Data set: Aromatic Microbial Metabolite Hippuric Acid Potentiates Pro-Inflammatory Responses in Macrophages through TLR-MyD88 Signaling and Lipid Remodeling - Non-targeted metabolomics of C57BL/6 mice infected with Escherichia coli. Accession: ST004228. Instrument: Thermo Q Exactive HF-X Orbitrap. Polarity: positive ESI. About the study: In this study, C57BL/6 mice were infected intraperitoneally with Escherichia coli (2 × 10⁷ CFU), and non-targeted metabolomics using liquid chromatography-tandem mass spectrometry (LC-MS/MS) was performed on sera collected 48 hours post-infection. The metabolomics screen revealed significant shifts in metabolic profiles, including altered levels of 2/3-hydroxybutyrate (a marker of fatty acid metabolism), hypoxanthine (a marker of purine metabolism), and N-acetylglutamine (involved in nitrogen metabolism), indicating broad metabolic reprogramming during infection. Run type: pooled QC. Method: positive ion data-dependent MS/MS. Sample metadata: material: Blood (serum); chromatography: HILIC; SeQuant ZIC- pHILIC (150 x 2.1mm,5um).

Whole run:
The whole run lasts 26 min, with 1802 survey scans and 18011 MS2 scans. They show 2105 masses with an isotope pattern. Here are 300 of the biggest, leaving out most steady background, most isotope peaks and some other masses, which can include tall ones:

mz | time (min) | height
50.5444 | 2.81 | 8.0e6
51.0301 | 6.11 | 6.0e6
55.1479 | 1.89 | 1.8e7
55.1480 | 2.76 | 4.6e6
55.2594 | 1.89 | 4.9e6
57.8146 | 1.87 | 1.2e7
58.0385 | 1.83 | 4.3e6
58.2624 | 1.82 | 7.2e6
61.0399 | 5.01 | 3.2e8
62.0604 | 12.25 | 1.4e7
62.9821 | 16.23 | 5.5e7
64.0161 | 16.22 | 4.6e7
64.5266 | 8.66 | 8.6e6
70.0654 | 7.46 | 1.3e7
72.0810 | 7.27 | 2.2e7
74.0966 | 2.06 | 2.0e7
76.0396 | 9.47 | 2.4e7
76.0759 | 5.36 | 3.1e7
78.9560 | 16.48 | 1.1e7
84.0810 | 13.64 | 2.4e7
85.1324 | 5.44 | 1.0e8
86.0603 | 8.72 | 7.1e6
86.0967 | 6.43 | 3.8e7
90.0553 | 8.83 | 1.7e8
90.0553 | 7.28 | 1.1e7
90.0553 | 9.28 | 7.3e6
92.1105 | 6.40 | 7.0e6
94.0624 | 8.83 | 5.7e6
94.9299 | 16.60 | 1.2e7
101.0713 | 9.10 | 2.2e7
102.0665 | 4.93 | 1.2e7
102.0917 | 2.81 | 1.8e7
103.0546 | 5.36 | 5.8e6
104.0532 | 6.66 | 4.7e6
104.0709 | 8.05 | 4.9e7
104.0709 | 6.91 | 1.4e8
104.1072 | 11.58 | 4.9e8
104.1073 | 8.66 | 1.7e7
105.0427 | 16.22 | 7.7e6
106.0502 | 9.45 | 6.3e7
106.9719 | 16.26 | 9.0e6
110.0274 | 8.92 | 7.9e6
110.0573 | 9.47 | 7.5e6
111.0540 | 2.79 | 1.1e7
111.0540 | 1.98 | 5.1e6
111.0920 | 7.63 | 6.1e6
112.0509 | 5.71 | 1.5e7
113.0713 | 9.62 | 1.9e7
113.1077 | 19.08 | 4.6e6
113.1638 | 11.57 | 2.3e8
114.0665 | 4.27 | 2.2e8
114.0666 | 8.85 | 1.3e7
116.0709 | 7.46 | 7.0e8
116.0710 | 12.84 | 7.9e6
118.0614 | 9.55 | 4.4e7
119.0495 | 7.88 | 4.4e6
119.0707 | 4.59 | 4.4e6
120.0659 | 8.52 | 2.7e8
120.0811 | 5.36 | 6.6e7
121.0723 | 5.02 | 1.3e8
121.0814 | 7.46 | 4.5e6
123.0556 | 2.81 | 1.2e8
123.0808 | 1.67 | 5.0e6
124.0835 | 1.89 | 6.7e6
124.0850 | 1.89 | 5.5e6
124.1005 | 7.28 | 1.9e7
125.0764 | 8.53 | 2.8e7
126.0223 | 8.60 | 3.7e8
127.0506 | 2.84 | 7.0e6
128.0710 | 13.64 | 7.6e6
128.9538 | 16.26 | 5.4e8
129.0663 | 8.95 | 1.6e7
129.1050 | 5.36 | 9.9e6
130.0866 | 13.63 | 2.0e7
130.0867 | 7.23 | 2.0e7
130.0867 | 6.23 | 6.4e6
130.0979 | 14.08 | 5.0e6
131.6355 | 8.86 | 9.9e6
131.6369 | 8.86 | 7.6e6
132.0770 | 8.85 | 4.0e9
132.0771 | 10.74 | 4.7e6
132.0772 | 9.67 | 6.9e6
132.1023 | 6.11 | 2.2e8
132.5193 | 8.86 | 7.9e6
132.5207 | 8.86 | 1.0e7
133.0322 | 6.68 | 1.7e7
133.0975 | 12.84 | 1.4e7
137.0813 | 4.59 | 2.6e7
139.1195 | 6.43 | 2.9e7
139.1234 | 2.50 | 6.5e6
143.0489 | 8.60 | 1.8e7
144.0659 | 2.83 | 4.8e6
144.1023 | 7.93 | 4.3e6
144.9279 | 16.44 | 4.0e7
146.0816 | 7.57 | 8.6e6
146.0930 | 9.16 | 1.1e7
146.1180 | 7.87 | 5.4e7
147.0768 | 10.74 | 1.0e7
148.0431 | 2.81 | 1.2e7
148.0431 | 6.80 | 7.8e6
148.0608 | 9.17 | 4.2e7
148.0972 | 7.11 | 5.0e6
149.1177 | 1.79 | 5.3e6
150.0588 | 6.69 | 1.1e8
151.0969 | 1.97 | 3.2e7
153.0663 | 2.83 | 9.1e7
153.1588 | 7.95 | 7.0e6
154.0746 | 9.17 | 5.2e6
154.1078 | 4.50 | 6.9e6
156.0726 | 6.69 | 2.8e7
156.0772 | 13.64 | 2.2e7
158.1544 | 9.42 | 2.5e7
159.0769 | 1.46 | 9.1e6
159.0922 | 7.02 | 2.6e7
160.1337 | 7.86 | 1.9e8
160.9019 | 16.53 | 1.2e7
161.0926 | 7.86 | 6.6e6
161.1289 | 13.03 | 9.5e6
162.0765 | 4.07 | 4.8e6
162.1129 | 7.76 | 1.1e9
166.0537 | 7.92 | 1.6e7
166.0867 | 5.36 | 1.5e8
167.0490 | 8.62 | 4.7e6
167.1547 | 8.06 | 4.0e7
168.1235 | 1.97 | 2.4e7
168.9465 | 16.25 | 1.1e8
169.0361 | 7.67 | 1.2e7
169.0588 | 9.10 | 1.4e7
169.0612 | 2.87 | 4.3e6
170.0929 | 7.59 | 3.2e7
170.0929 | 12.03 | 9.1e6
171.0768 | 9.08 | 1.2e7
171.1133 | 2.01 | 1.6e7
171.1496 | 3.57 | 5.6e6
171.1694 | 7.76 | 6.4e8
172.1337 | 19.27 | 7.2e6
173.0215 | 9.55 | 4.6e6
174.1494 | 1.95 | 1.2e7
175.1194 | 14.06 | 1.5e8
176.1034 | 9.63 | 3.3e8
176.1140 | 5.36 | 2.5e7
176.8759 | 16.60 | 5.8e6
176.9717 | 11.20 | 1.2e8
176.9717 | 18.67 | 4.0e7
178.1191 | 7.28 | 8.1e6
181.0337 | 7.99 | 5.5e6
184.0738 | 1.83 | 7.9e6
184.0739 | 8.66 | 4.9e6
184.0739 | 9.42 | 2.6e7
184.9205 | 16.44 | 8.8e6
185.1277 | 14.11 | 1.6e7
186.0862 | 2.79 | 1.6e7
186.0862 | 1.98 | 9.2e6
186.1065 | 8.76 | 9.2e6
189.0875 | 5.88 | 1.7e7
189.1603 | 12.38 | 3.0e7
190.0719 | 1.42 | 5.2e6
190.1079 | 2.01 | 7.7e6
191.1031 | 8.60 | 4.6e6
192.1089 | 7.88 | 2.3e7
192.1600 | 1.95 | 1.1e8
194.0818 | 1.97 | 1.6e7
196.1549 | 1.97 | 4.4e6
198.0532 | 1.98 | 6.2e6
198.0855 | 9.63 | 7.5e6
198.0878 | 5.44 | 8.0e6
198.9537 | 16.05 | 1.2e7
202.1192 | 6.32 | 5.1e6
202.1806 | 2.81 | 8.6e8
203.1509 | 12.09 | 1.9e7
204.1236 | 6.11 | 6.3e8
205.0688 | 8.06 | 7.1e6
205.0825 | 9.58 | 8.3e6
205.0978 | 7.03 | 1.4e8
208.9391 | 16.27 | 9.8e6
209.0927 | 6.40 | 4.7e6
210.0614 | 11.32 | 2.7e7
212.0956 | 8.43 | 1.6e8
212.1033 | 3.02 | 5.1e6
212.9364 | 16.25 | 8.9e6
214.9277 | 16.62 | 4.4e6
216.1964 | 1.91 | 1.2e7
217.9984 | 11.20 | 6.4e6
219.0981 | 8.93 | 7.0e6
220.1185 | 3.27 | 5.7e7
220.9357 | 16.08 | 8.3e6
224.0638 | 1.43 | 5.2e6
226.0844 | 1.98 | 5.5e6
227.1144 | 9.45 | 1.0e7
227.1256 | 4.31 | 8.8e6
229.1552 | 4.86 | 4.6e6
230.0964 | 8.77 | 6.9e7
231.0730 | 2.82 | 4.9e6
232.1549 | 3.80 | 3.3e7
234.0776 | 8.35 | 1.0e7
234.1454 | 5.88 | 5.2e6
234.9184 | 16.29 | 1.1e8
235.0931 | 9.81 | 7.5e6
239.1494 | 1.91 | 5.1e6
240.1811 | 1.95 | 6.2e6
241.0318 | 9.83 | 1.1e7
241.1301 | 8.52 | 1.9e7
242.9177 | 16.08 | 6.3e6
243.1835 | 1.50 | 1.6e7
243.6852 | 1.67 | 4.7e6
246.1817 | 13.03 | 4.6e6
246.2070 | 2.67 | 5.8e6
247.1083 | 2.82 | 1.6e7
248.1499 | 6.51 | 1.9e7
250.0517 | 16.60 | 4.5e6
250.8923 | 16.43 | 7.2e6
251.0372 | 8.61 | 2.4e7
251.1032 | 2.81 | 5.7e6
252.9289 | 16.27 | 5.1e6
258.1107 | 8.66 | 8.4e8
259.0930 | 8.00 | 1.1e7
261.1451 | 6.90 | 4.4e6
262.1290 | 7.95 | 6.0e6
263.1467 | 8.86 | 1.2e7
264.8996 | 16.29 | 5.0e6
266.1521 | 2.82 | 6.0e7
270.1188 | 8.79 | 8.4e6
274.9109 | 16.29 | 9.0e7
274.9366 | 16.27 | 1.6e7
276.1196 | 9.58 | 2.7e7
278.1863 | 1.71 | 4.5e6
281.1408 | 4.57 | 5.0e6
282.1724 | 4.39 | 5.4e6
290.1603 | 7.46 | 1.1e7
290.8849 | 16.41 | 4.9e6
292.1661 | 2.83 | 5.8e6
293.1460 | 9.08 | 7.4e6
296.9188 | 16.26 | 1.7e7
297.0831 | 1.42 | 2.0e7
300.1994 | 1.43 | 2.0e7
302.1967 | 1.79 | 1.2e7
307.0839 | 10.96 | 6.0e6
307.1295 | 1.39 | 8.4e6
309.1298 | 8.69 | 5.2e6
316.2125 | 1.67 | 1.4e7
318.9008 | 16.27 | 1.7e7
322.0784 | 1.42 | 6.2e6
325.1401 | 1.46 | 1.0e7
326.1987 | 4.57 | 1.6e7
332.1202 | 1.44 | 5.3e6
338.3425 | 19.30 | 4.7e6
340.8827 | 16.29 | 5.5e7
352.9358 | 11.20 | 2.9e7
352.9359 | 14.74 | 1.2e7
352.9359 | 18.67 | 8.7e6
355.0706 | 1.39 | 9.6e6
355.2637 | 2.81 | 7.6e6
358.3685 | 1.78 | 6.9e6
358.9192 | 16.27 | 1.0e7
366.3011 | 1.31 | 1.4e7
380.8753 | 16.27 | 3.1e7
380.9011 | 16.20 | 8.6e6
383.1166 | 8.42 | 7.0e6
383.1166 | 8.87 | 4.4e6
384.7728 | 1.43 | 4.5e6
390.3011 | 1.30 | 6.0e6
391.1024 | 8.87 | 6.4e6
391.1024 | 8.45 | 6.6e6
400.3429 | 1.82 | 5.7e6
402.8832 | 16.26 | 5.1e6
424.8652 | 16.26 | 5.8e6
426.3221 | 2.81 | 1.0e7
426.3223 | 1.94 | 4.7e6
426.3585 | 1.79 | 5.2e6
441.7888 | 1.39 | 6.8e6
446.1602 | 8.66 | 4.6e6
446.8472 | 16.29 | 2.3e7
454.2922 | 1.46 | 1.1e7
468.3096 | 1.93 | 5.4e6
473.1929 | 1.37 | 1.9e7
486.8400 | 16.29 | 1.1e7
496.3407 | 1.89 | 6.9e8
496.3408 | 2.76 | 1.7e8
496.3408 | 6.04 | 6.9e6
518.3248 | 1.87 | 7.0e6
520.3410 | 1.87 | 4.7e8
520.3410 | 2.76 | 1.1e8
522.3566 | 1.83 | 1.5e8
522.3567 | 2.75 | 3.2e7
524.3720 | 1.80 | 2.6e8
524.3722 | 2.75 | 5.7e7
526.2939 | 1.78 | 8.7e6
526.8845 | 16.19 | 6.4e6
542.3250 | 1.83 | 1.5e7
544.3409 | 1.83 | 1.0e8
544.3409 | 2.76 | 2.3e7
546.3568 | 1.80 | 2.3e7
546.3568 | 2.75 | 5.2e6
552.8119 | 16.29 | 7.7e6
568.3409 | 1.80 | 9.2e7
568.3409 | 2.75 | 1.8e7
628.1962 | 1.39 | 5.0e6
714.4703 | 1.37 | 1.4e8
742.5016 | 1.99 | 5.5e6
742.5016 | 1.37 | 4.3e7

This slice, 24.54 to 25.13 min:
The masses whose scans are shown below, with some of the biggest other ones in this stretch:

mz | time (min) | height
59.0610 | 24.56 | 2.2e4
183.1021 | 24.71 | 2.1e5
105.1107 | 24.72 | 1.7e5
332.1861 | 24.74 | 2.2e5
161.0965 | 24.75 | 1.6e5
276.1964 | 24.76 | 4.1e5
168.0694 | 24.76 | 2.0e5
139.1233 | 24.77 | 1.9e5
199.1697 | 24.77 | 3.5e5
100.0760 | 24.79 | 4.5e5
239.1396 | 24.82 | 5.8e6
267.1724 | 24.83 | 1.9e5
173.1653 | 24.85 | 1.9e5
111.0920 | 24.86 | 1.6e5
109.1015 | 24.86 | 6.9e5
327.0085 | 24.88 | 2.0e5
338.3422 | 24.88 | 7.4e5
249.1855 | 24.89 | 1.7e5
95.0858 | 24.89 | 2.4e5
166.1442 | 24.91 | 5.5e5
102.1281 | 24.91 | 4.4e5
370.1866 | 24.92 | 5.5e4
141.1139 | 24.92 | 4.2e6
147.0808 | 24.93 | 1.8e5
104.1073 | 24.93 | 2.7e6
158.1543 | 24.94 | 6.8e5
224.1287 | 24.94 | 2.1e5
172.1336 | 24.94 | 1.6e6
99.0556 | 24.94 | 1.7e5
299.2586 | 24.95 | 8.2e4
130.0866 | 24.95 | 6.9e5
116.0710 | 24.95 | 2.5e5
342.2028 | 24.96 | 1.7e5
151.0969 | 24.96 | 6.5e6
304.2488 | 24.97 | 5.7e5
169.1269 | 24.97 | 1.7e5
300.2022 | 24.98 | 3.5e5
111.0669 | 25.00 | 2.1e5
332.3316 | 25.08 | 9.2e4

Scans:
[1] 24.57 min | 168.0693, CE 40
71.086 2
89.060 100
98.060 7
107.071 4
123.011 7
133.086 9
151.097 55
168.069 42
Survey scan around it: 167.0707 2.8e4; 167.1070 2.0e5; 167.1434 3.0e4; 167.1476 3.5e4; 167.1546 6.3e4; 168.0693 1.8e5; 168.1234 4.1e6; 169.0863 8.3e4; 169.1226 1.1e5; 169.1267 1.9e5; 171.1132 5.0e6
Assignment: Best ion formula, uncertain: C5H14NO3S+. The call may need more than this one scan. Estimated probability 0.77. The spectrum may be mixed.
Peak assignments: m/z 168.069 precursor; m/z 123.011 C3H7O3S+ (C2H7N lost); m/z 107.071 C4H11O3+ (CH3NS lost); m/z 98.060 C5H8NO+; m/z 89.060 C4H9O2+ (CH5NOS lost)

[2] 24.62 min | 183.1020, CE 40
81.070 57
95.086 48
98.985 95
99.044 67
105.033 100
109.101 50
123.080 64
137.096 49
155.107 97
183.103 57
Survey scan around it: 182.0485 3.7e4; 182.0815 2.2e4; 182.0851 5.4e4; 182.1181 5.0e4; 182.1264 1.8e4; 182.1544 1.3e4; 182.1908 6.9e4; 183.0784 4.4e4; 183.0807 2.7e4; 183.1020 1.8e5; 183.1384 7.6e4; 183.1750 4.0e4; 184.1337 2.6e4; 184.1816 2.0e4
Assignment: Composition C10H15O3+; not identified further. Estimated probability 1.00.
Peak assignments: m/z 183.103 precursor; m/z 155.107 C9H15O2+ (CO lost); m/z 137.096 C9H13O+ (CH2O2 lost); m/z 123.080 C8H11O+ (C2H4O2 lost); m/z 109.101 C8H13+ (C2H2O3 lost); m/z 105.033 C7H5O+; m/z 99.044 C5H7O2+ (C5H8O lost); m/z 95.086 C7H11+ (C3H4O3 lost); m/z 81.070 C6H9+

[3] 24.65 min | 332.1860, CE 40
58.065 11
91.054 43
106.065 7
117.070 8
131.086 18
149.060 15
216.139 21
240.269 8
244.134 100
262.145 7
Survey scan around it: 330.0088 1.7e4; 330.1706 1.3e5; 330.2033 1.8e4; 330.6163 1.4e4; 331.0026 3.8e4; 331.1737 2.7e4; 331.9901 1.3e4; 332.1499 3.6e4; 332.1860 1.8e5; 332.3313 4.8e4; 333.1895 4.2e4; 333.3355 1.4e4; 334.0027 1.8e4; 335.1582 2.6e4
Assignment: Composition C19H26NO4+; not identified further. Estimated probability 0.95.
Peak assignments: m/z 262.145 C15H20NO3+ (C4H6O lost); m/z 244.134 C15H18NO2+ (C4H8O2 lost); m/z 216.139 C14H18NO+; m/z 149.060 C9H9O2+; m/z 131.086 C10H11+; m/z 117.070 C9H9+; m/z 106.065 C7H8N+; m/z 91.054 C7H7+; m/z 58.065 C3H8N+

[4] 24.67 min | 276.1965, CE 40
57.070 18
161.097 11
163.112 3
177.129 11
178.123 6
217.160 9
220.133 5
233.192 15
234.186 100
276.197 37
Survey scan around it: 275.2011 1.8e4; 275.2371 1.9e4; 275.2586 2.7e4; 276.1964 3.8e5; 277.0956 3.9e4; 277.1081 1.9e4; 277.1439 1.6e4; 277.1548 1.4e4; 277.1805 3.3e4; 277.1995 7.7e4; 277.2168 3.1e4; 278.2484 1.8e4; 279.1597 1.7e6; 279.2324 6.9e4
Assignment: Composition C17H26NO2+; not identified further. Estimated probability 0.93.
Peak assignments: m/z 276.197 precursor; m/z 234.186 C15H24NO+ (C2H2O lost); m/z 220.133 C13H18NO2+ (C4H8 lost); m/z 217.160 C15H21O+ (C2H5NO lost); m/z 178.123 C11H16NO+ (C6H10O lost); m/z 177.129 C12H17O+ (C5H9NO lost); m/z 161.097 C11H13O+; m/z 57.070 C4H9+

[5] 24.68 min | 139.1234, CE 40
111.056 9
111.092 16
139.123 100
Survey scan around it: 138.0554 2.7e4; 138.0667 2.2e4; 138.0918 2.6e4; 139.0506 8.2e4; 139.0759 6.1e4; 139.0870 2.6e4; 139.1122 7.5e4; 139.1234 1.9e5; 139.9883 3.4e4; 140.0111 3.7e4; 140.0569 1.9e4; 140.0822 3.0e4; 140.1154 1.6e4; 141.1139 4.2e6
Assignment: Best ion formula, uncertain: C8H15N2+. Another ion of the same compound would help confirm this. Estimated probability 0.86. The spectrum may be mixed.
Peak assignments: m/z 139.123 precursor; m/z 111.092 C6H11N2+ (C2H4 lost)

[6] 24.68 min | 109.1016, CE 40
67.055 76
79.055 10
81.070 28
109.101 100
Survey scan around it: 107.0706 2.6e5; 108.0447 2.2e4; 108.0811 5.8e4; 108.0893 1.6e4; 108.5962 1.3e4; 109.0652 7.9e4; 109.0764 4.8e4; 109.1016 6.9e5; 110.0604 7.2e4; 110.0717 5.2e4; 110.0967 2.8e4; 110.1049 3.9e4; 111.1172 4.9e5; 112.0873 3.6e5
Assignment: Composition C8H13+; not identified further. Estimated probability 1.00.
Peak assignments: m/z 109.101 precursor; m/z 81.070 C6H9+ (C2H4 lost); m/z 79.055 C6H7+ (C2H6 lost); m/z 67.055 C5H7+ (C3H6 lost)

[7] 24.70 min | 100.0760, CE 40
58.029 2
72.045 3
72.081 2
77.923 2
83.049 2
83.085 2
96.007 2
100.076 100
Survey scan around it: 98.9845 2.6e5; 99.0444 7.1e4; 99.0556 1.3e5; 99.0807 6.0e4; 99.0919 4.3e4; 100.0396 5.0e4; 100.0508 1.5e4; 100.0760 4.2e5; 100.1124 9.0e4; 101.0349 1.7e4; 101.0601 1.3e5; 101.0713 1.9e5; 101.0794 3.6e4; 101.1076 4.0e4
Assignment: Composition C5H10NO+; not identified further. Estimated probability 0.97.
Ranked candidates for C5H9NO [M+H]+: alpha-Valerolactam, CCCC1NC1=O (0.20); 6-methyl-5,6-dihydro-4H-1,3-oxazine, CC1CCN=CO1 (0.11); 2-ethenyloxetan-2-amine, C=CC1(N)CCO1 (0.10); not listed (0.59)
Peak assignments: m/z 100.076 precursor; m/z 83.049 C5H7O+ (NH3 lost); m/z 72.081 C4H10N+ (CO lost); m/z 72.045 C3H6NO+ (C2H4 lost); m/z 58.029 C2H4NO+ (C3H6 lost)

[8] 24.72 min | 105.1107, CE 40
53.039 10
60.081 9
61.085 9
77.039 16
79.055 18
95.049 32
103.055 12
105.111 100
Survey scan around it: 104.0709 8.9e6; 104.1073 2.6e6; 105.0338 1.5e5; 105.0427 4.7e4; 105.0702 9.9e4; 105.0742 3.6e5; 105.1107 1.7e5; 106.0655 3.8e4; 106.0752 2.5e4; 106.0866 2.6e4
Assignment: Best ion formula, uncertain: C5H14NO+. What was isolated is the M+1 isotope of that ion. The spectrum may be mixed.

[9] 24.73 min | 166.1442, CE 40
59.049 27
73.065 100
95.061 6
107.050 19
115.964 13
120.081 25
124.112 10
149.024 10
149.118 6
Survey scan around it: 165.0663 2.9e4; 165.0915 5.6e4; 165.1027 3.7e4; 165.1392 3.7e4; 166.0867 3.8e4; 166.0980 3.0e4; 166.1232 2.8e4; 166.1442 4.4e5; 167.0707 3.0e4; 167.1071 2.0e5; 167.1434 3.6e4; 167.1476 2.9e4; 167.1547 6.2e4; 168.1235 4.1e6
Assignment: Likely formula C7H16O3 ([M+NH4]+, ion C7H20NO3+). Estimated probability 0.93. Class: Organooxygen compounds.
Ranked candidates for C7H16O3 [M+NH4]+: 1-(1-methoxypropan-2-yloxy)propan-2-ol, COCC(C)OCC(C)O (0.14); 1-(2-methoxypropoxy)propan-2-ol, COC(C)COCC(C)O (0.04); 2-(1-methoxypropan-2-yloxy)propan-1-ol, COCC(C)OC(C)CO (0.04); 1-ethoxy-2-(2-methoxyethoxy)ethane, CCOCCOCCOC (0.03); not listed (0.75)
Peak assignments: m/z 149.118 C7H17O3+ (NH3 lost); m/z 73.065 C4H9O+; m/z 59.049 C3H7O+

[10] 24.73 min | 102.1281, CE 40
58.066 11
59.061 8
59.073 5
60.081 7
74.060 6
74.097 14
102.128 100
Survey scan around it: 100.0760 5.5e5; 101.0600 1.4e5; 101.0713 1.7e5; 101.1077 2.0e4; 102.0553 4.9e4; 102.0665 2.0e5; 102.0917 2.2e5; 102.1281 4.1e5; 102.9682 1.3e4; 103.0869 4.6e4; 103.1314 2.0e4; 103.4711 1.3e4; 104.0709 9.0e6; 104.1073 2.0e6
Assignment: Composition C6H16N+; not identified further. Estimated probability 1.00. Class: Organonitrogen compounds.
Peak assignments: m/z 102.128 precursor; m/z 74.097 C4H12N+ (C2H4 lost); m/z 60.081 C3H10N+ (C3H6 lost); m/z 58.066 C3H8N+ (C3H8 lost)

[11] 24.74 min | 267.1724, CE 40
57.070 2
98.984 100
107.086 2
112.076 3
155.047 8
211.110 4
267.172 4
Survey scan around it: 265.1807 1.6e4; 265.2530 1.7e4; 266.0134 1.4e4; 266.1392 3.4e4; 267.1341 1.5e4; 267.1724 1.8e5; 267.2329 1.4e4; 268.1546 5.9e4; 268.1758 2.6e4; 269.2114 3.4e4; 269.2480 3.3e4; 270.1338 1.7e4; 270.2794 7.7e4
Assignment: C12H27O4P, seen as [M+H]+; assigned to Tributyl phosphate, CCCCOP(=O)(OCCCC)OCCCC. Estimated probability 0.91. Class: Organic phosphoric acids and derivatives.
Ranked candidates for C12H27O4P [M+H]+: Tributyl phosphate, CCCCOP(=O)(OCCCC)OCCCC (0.91); not listed (0.09)
Peak assignments: m/z 267.172 precursor; m/z 155.047 C4H12O4P+; m/z 98.984 H4O4P+

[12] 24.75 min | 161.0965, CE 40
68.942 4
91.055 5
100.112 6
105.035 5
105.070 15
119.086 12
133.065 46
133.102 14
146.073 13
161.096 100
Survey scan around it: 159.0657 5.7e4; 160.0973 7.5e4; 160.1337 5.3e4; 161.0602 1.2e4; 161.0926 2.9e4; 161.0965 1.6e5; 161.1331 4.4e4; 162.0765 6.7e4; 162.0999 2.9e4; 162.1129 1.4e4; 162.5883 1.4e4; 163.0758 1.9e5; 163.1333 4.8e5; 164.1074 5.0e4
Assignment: Composition C11H13O+; not identified further. Estimated probability 1.00.
Peak assignments: m/z 161.096 precursor; m/z 146.073 C10H10O+•; m/z 133.102 C10H13+ (CO lost); m/z 133.065 C9H9O+ (C2H4 lost); m/z 119.086 C9H11+ (C2H2O lost); m/z 105.070 C8H9+ (C3H4O lost); m/z 105.035 C7H5O+ (C4H8 lost); m/z 91.055 C7H7+ (C4H6O lost)

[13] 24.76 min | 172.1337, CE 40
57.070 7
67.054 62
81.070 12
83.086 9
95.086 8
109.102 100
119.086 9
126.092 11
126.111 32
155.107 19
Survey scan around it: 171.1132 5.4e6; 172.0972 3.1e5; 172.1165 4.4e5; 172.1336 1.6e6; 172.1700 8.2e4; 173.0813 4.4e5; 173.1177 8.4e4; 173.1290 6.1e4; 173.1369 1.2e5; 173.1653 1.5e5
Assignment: Composition C9H18NO2+; not identified further. Estimated probability 1.00.
Peak assignments: m/z 155.107 C9H15O2+ (NH3 lost); m/z 119.086 C9H11+ (2 H2O + NH3 lost); m/z 109.102 C8H13+ (CH5NO2 lost); m/z 95.086 C7H11+ (C2H7NO2 lost); m/z 83.086 C6H11+ (C3H7NO2 lost); m/z 81.070 C6H9+ (C3H9NO2 lost); m/z 67.054 C5H7+; m/z 57.070 C4H9+

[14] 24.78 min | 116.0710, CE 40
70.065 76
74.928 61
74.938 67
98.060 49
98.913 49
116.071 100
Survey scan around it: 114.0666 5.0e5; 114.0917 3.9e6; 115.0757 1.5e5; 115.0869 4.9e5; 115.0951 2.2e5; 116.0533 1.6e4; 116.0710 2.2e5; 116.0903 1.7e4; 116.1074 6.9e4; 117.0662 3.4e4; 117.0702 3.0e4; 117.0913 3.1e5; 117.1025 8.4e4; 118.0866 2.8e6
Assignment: Composition C5H10NO2+; not identified further.

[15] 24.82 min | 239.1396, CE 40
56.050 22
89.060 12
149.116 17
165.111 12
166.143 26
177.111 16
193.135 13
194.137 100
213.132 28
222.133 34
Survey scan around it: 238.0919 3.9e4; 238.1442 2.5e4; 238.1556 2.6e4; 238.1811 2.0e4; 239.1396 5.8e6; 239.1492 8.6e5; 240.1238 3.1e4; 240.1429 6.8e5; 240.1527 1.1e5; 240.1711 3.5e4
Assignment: Best ion formula, uncertain: C12H19N2O3+. The call may need more than this one scan. Much of the strong signal is not assigned to this ion.

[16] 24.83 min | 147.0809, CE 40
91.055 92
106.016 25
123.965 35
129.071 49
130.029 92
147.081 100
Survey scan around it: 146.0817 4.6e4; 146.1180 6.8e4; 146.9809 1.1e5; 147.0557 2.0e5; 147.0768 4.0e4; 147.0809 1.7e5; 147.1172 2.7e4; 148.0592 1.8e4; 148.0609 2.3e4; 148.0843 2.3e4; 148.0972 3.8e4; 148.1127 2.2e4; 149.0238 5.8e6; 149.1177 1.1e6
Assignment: Likely formula C10H10O ([M+H]+, ion C10H11O+). The spectrum may be mixed.

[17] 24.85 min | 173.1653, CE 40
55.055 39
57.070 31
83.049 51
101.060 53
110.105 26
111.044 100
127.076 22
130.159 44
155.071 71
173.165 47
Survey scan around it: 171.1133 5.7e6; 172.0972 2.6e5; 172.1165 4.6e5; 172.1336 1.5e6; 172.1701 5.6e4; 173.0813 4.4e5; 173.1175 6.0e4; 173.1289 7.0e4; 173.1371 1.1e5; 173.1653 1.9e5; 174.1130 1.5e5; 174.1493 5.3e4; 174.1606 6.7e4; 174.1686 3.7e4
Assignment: Likely formula C9H20N2O ([M+H]+, ion C9H21N2O+). The spectrum may be mixed.

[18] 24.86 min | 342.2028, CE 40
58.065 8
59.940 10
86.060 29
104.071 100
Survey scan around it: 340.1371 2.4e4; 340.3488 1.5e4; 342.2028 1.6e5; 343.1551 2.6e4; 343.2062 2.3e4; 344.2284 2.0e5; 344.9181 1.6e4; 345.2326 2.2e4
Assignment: Best ion formula, uncertain: C16H28N3O5+. Estimated probability 0.80.
Peak assignments: m/z 104.071 C4H10NO2+; m/z 86.060 C4H8NO+; m/z 58.065 C3H8N+

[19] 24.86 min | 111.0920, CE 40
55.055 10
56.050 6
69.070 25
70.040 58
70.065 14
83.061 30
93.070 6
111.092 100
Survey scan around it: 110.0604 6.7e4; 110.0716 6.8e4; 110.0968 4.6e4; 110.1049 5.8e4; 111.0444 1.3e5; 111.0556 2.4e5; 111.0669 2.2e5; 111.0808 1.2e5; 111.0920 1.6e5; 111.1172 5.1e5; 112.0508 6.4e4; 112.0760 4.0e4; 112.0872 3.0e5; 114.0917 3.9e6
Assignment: Composition C6H11N2+; not identified further. Estimated probability 0.99. The spectrum may be mixed.
Peak assignments: m/z 111.092 precursor; m/z 83.061 C4H7N2+ (C2H4 lost); m/z 70.065 C4H8N+ (C2H3N lost); m/z 69.070 C5H9+ (CH2N2 lost); m/z 56.050 C3H6N+ (C3H5N lost); m/z 55.055 C4H7+ (C2H4N2 lost)

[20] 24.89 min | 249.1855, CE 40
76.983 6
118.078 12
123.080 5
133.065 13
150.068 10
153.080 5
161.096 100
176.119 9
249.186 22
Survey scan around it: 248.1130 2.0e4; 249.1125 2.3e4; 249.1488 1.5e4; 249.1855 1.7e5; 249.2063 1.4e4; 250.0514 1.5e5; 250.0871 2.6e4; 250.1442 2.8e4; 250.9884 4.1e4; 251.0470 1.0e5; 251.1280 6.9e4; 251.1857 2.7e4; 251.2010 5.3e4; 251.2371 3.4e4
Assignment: Likely formula C16H24O2 ([M+H]+, ion C16H25O2+). Estimated probability 0.75.
Peak assignments: m/z 249.186 precursor; m/z 161.096 C11H13O+ (C5H12O lost); m/z 150.068 C9H10O2+•; m/z 133.065 C9H9O+; m/z 123.080 C8H11O+; m/z 118.078 C9H10+•

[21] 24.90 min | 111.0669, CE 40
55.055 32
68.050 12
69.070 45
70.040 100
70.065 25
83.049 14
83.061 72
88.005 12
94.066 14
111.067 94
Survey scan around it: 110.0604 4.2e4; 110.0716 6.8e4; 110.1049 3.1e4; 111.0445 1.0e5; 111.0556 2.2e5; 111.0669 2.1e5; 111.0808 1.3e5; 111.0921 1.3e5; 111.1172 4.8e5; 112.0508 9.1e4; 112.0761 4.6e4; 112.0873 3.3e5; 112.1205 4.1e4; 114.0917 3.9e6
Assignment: Composition C4H7N4+; not identified further. The spectrum may be mixed.

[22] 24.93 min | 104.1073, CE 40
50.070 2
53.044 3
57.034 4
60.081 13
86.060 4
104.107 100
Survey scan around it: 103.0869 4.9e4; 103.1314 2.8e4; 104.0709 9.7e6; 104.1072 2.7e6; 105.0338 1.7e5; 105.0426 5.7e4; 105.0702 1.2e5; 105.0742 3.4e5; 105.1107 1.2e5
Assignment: Composition C5H14NO+; not identified further. Estimated probability 1.00.
Peak assignments: m/z 104.107 precursor; m/z 60.081 C3H10N+ (C2H4O lost); m/z 57.034 C3H5O+

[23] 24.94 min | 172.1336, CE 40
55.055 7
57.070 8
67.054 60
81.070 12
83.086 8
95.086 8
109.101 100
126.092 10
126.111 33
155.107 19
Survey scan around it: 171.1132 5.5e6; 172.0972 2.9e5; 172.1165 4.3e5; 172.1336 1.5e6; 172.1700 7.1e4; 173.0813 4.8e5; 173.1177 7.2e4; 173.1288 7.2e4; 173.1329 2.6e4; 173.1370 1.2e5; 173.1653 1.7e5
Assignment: Composition C9H18NO2+; not identified further. Estimated probability 1.00.
Peak assignments: m/z 155.107 C9H15O2+ (NH3 lost); m/z 109.101 C8H13+ (CH5NO2 lost); m/z 95.086 C7H11+ (C2H7NO2 lost); m/z 83.086 C6H11+ (C3H7NO2 lost); m/z 81.070 C6H9+ (C3H9NO2 lost); m/z 67.054 C5H7+; m/z 57.070 C4H9+; m/z 55.055 C4H7+

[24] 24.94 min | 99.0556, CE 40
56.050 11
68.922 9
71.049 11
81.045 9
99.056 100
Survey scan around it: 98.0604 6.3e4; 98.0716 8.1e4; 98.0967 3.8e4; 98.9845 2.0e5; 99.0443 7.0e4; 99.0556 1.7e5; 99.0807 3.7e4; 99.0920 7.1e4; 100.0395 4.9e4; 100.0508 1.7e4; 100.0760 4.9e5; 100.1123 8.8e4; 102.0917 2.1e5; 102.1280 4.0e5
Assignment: Likely formula C4H6N2O ([M+H]+, ion C4H7N2O+). The spectrum may be mixed.

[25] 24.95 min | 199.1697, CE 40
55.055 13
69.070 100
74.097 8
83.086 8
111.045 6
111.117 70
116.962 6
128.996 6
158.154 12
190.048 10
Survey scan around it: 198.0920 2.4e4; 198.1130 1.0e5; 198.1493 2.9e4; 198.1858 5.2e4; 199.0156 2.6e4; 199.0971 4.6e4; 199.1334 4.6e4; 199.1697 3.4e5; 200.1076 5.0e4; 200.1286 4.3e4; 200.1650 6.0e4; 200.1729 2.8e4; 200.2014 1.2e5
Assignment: Composition C12H23O2+; not identified further. Estimated probability 1.00.
Peak assignments: m/z 111.117 C8H15+ (C4H8O2 lost); m/z 83.086 C6H11+; m/z 69.070 C5H9+; m/z 55.055 C4H7+

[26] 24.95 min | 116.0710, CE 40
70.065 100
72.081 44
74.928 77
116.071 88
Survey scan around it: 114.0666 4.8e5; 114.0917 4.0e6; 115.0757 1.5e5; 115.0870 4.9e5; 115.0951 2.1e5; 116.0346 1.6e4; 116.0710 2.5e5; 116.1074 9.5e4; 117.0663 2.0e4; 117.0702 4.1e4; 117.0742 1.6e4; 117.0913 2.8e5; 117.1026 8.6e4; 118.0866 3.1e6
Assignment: Composition C5H10NO2+; not identified further. Estimated probability 1.00.
Ranked candidates for C5H9NO2 [M+H]+: Proline, O=C(O)C1CCCN1 (0.36); Allylglycine, C=CCC(N)C(=O)O (0.04); not listed (0.60)
Peak assignments: m/z 116.071 precursor; m/z 72.081 C4H10N+ (CO2 lost); m/z 70.065 C4H8N+ (CH2O2 lost)

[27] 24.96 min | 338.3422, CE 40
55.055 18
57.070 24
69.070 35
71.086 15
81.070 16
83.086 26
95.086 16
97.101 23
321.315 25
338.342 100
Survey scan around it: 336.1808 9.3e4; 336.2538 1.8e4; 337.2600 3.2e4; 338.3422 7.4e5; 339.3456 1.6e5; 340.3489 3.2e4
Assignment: C22H43NO, seen as [M+H]+: FA 22:1 amide. Double-bond position and branching are not determined. Class: fatty acid amide.
Peak assignments: m/z 338.342 precursor; m/z 97.101 C7H13+; m/z 95.086 C7H11+; m/z 83.086 C6H11+; m/z 81.070 C6H9+; m/z 71.086 C5H11+; m/z 69.070 C5H9+; m/z 57.070 C4H9+; m/z 55.055 C4H7+

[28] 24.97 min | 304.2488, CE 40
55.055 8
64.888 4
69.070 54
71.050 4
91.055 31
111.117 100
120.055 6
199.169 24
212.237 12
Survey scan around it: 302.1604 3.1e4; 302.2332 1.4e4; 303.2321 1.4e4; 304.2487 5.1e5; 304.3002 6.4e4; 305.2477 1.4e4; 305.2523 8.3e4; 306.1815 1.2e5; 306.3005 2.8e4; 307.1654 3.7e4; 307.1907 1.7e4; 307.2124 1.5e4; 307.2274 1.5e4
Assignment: Composition C16H34NO4+; not identified further. Estimated probability 1.00. Class: Carboxylic acids and derivatives.
Peak assignments: m/z 212.237 C14H30N+ (C2H4O4 lost); m/z 199.169 C12H23O2+; m/z 111.117 C8H15+; m/z 91.055 C7H7+; m/z 71.050 C4H7O+; m/z 69.070 C5H9+; m/z 55.055 C4H7+

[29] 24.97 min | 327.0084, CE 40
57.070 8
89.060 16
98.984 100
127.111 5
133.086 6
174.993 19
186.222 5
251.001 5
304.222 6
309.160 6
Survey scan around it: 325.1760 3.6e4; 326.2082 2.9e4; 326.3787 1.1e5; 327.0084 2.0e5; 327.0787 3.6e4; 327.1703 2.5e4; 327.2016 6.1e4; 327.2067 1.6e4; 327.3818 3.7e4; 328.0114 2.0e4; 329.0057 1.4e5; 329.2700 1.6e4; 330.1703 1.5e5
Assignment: Composition C9H19Cl3O4P+; not identified further. Estimated probability 0.98. Class: Organic phosphoric acids and derivatives.
Ranked candidates for C9H18Cl3O4P [M+H]+: Tris(1-chloro-2-propyl)phosphate, CC(CCl)OP(=O)(OC(C)CCl)OC(C)CCl (0.28); bis(1-chloropropan-2-yl) 2-chloropropyl phosphate, CC(Cl)COP(=O)(OC(C)CCl)OC(C)CCl (0.05); Tris(2-chloropropyl) phosphate, CC(Cl)COP(=O)(OCC(C)Cl)OCC(C)Cl (0.04); not listed (0.63)
Peak assignments: m/z 127.111 C8H15O+; m/z 57.070 C4H9+

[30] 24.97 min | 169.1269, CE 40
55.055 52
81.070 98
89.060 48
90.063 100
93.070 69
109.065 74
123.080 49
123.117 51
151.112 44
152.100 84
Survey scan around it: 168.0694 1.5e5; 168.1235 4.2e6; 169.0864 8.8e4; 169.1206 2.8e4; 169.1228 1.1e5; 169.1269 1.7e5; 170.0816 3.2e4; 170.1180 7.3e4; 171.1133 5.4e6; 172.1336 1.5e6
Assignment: Composition C6H18NO4+; not identified further. What was isolated is the M+1 isotope of that ion. The spectrum may be mixed.

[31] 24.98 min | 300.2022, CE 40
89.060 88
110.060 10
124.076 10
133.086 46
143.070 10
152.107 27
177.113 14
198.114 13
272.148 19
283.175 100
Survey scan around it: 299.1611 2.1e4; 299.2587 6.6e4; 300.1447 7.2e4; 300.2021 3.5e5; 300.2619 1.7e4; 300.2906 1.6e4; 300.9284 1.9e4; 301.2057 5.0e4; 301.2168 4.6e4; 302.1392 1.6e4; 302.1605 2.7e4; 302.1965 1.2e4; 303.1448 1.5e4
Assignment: Composition C12H30NO7+; not identified further. Estimated probability 0.99. Class: Organooxygen compounds.
Peak assignments: m/z 283.175 C12H27O7+ (NH3 lost); m/z 198.114 C10H16NO3+; m/z 152.107 C9H14NO+; m/z 143.070 C7H11O3+; m/z 133.086 C6H13O3+; m/z 89.060 C4H9O2+

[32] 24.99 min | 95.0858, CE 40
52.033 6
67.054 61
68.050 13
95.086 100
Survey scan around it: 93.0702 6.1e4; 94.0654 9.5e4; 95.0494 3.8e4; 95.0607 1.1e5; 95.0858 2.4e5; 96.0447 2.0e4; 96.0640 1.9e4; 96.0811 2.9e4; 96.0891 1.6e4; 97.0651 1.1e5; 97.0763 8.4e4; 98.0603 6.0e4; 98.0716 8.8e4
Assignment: Composition C7H11+; not identified further. Estimated probability 0.96.
Peak assignments: m/z 95.086 precursor; m/z 67.054 C5H7+ (C2H4 lost)

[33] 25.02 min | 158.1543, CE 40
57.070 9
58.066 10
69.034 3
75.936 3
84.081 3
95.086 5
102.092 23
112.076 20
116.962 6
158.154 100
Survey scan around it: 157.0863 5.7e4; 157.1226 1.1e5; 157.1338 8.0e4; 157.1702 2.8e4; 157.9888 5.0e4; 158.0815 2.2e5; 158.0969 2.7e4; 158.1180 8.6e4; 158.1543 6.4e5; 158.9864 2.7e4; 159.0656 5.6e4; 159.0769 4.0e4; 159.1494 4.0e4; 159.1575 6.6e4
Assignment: Composition C9H20NO+; not identified further. Estimated probability 0.92.
Peak assignments: m/z 158.154 precursor; m/z 102.092 C5H12NO+ (C4H8 lost); m/z 95.086 C7H11+; m/z 84.081 C5H10N+ (C4H10O lost); m/z 69.034 C4H5O+; m/z 58.066 C3H8N+; m/z 57.070 C4H9+

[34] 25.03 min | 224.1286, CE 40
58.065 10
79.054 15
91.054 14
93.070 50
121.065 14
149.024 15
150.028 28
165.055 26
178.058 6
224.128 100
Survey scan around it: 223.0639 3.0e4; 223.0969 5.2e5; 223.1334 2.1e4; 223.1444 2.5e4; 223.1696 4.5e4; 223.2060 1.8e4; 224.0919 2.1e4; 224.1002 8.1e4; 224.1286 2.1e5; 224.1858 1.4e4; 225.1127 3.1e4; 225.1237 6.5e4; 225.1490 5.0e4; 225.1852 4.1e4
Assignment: Composition C12H18NO3+; not identified further. Estimated probability 1.00.
Ranked candidates for C12H18NO3 [M]+: tyrosine betaine, C[N+](C)(C)C(Cc1ccc(O)cc1)C(=O)O (0.10); C[N+](C)(C)CC(OC(=O)O)c1ccccc1 (in silico) (0.05); not listed (0.85)
Peak assignments: m/z 224.128 precursor; m/z 165.055 C9H9O3+ (C3H9N lost); m/z 121.065 C8H9O+; m/z 93.070 C7H9+; m/z 91.054 C7H7+; m/z 79.054 C6H7+; m/z 58.065 C3H8N+

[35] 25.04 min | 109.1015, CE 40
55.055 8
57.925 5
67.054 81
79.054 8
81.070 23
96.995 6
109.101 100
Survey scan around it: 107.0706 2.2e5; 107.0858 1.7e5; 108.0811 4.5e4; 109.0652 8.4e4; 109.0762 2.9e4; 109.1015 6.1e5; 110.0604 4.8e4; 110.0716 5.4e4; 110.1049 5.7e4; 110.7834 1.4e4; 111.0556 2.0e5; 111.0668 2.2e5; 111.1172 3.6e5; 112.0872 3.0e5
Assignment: Composition C8H13+; not identified further. Estimated probability 1.00.
Peak assignments: m/z 109.101 precursor; m/z 81.070 C6H9+ (C2H4 lost); m/z 79.054 C6H7+ (C2H6 lost); m/z 67.054 C5H7+ (C3H6 lost); m/z 55.055 C4H7+ (C4H6 lost)

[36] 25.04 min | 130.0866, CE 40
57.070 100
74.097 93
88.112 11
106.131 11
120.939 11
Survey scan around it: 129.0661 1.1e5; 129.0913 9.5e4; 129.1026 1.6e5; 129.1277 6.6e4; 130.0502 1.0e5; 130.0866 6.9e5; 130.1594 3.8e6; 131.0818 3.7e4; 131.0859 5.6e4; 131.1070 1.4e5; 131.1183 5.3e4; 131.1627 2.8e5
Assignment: Composition C6H12NO2+; not identified further. Estimated probability 0.98.
Peak assignments: m/z 74.097 C4H12N+ (C2O2 lost); m/z 57.070 C4H9+ (C2H3NO2 lost)

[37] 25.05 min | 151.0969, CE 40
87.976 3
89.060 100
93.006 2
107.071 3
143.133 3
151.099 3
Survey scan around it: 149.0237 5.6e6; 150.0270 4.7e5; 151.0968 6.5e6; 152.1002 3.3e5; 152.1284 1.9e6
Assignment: Composition C6H15O4+; not identified further. Estimated probability 1.00.
Peak assignments: m/z 151.099 precursor; m/z 89.060 C4H9O2+ (C2H6O2 lost)

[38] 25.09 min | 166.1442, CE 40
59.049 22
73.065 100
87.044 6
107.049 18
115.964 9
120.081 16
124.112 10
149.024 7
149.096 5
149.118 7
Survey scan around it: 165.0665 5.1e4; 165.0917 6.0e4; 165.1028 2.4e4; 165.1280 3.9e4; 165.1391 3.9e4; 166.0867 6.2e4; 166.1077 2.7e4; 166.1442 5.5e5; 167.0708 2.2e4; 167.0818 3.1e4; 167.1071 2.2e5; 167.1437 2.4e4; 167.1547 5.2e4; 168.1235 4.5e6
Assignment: Likely formula C7H16O3 ([M+NH4]+, ion C7H20NO3+). Estimated probability 0.92. Class: Organooxygen compounds.
Ranked candidates for C7H16O3 [M+NH4]+: 1-(1-methoxypropan-2-yloxy)propan-2-ol, COCC(C)OCC(C)O (0.13); 1-(2-methoxypropoxy)propan-2-ol, COC(C)COCC(C)O (0.04); 2-(1-methoxypropan-2-yloxy)propan-1-ol, COCC(C)OC(C)CO (0.04); 1-ethoxy-2-(2-methoxyethoxy)ethane, CCOCCOCCOC (0.03); not listed (0.76)
Peak assignments: m/z 149.118 C7H17O3+ (NH3 lost); m/z 87.044 C4H7O2+; m/z 73.065 C4H9O+; m/z 59.049 C3H7O+

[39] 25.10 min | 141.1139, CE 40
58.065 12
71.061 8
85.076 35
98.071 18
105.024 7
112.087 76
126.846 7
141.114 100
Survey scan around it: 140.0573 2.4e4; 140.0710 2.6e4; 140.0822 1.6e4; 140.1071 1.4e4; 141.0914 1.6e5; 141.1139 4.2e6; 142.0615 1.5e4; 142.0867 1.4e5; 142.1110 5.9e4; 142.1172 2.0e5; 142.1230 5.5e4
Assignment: C6H12N4, seen as [M+H]+. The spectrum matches Methenamine, C1N2CN3CN1CN(C2)C3 (MSI level 2). (Organoheterocyclic compounds / Triazinanes).
Peak assignments: m/z 141.114 precursor; m/z 112.087 C5H10N3+ (CH3N lost); m/z 98.071 C4H8N3+ (C2H5N lost); m/z 85.076 C4H9N2+ (C2H4N2 lost); m/z 71.061 C3H7N2+ (C3H6N2 lost); m/z 58.065 C3H8N+ (C3H5N3 lost)

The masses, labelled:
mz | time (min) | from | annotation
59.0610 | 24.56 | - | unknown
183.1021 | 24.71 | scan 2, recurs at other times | C10H15O3+ (perhaps background, or a peak's tail)
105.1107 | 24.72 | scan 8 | perhaps an isotope peak of C5H14NO+
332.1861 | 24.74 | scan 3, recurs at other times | C19H26NO4+ (perhaps background, or a peak's tail)
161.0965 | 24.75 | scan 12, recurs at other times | C11H13O+ (perhaps background, or a peak's tail)
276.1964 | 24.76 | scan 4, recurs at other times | C17H26NO2+ (perhaps background, or a peak's tail)
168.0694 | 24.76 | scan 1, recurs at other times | tentatively C5H14NO3S+ (the spectrum may be mixed) (perhaps background, or a peak's tail)
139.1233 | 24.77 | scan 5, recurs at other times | tentatively C8H15N2+ (the spectrum may be mixed) (perhaps background, or a peak's tail)
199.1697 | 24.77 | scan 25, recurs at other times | C12H23O2+ (perhaps background, or a peak's tail)
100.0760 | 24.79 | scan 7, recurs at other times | C5H10NO+ (perhaps background, or a peak's tail)
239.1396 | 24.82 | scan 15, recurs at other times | tentatively C12H19N2O3+ (the spectrum may be mixed) (perhaps background, or a peak's tail)
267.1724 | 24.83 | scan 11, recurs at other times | Tributyl phosphate, C12H27O4P [M+H]+, usually a lab contaminant (perhaps background, or a peak's tail)
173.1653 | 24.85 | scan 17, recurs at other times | probably C9H20N2O [M+H]+ (the spectrum may be mixed) (perhaps background, or a peak's tail)
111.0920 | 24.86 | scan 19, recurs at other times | C6H11N2+ (the spectrum may be mixed) (perhaps background, or a peak's tail)
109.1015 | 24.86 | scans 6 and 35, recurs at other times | C8H13+ (perhaps background, or a peak's tail)
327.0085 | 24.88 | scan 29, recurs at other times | C9H19Cl3O4P+ (perhaps background, or a peak's tail)
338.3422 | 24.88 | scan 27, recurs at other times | putatively FA 22:1 amide, C22H43NO [M+H]+, usually a lab contaminant (perhaps background, or a peak's tail)
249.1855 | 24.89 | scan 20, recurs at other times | probably C16H24O2 [M+H]+ (perhaps background, or a peak's tail)
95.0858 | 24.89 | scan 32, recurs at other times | C7H11+ (perhaps background, or a peak's tail)
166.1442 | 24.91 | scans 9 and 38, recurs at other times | probably C7H16O3 [M+NH4]+ (perhaps background, or a peak's tail)
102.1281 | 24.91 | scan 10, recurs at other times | C6H16N+ (perhaps background, or a peak's tail)
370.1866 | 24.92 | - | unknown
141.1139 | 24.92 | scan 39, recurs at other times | putatively Methenamine, C6H12N4 [M+H]+, usually a lab contaminant (perhaps background, or a peak's tail)
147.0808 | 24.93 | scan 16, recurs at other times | probably C10H10O [M+H]+ (the spectrum may be mixed) (perhaps background, or a peak's tail)
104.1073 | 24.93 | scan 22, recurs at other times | C5H14NO+ (perhaps background, or a peak's tail)
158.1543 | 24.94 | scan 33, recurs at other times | C9H20NO+ (perhaps background, or a peak's tail)
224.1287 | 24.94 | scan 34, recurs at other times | C12H18NO3+ (perhaps background, or a peak's tail)
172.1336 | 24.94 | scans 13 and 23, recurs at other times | C9H18NO2+ (perhaps background, or a peak's tail)
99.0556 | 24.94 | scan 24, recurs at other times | probably C4H6N2O [M+H]+ (the spectrum may be mixed) (perhaps background, or a peak's tail)
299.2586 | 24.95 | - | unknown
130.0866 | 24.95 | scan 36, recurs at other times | C6H12NO2+ (perhaps background, or a peak's tail)
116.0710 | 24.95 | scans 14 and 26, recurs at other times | probably C5H10NO2+ (perhaps background, or a peak's tail)
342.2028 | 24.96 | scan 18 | tentatively C16H28N3O5+
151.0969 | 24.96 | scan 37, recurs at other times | C6H15O4+ (perhaps background, or a peak's tail)
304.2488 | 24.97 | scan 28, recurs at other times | C16H34NO4+ (perhaps background, or a peak's tail)
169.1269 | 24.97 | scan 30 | perhaps an isotope peak of C6H18NO4+
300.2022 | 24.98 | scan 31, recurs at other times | C12H30NO7+ (perhaps background, or a peak's tail)
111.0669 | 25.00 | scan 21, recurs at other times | probably C4H7N4+ (the spectrum may be mixed) (perhaps background, or a peak's tail)
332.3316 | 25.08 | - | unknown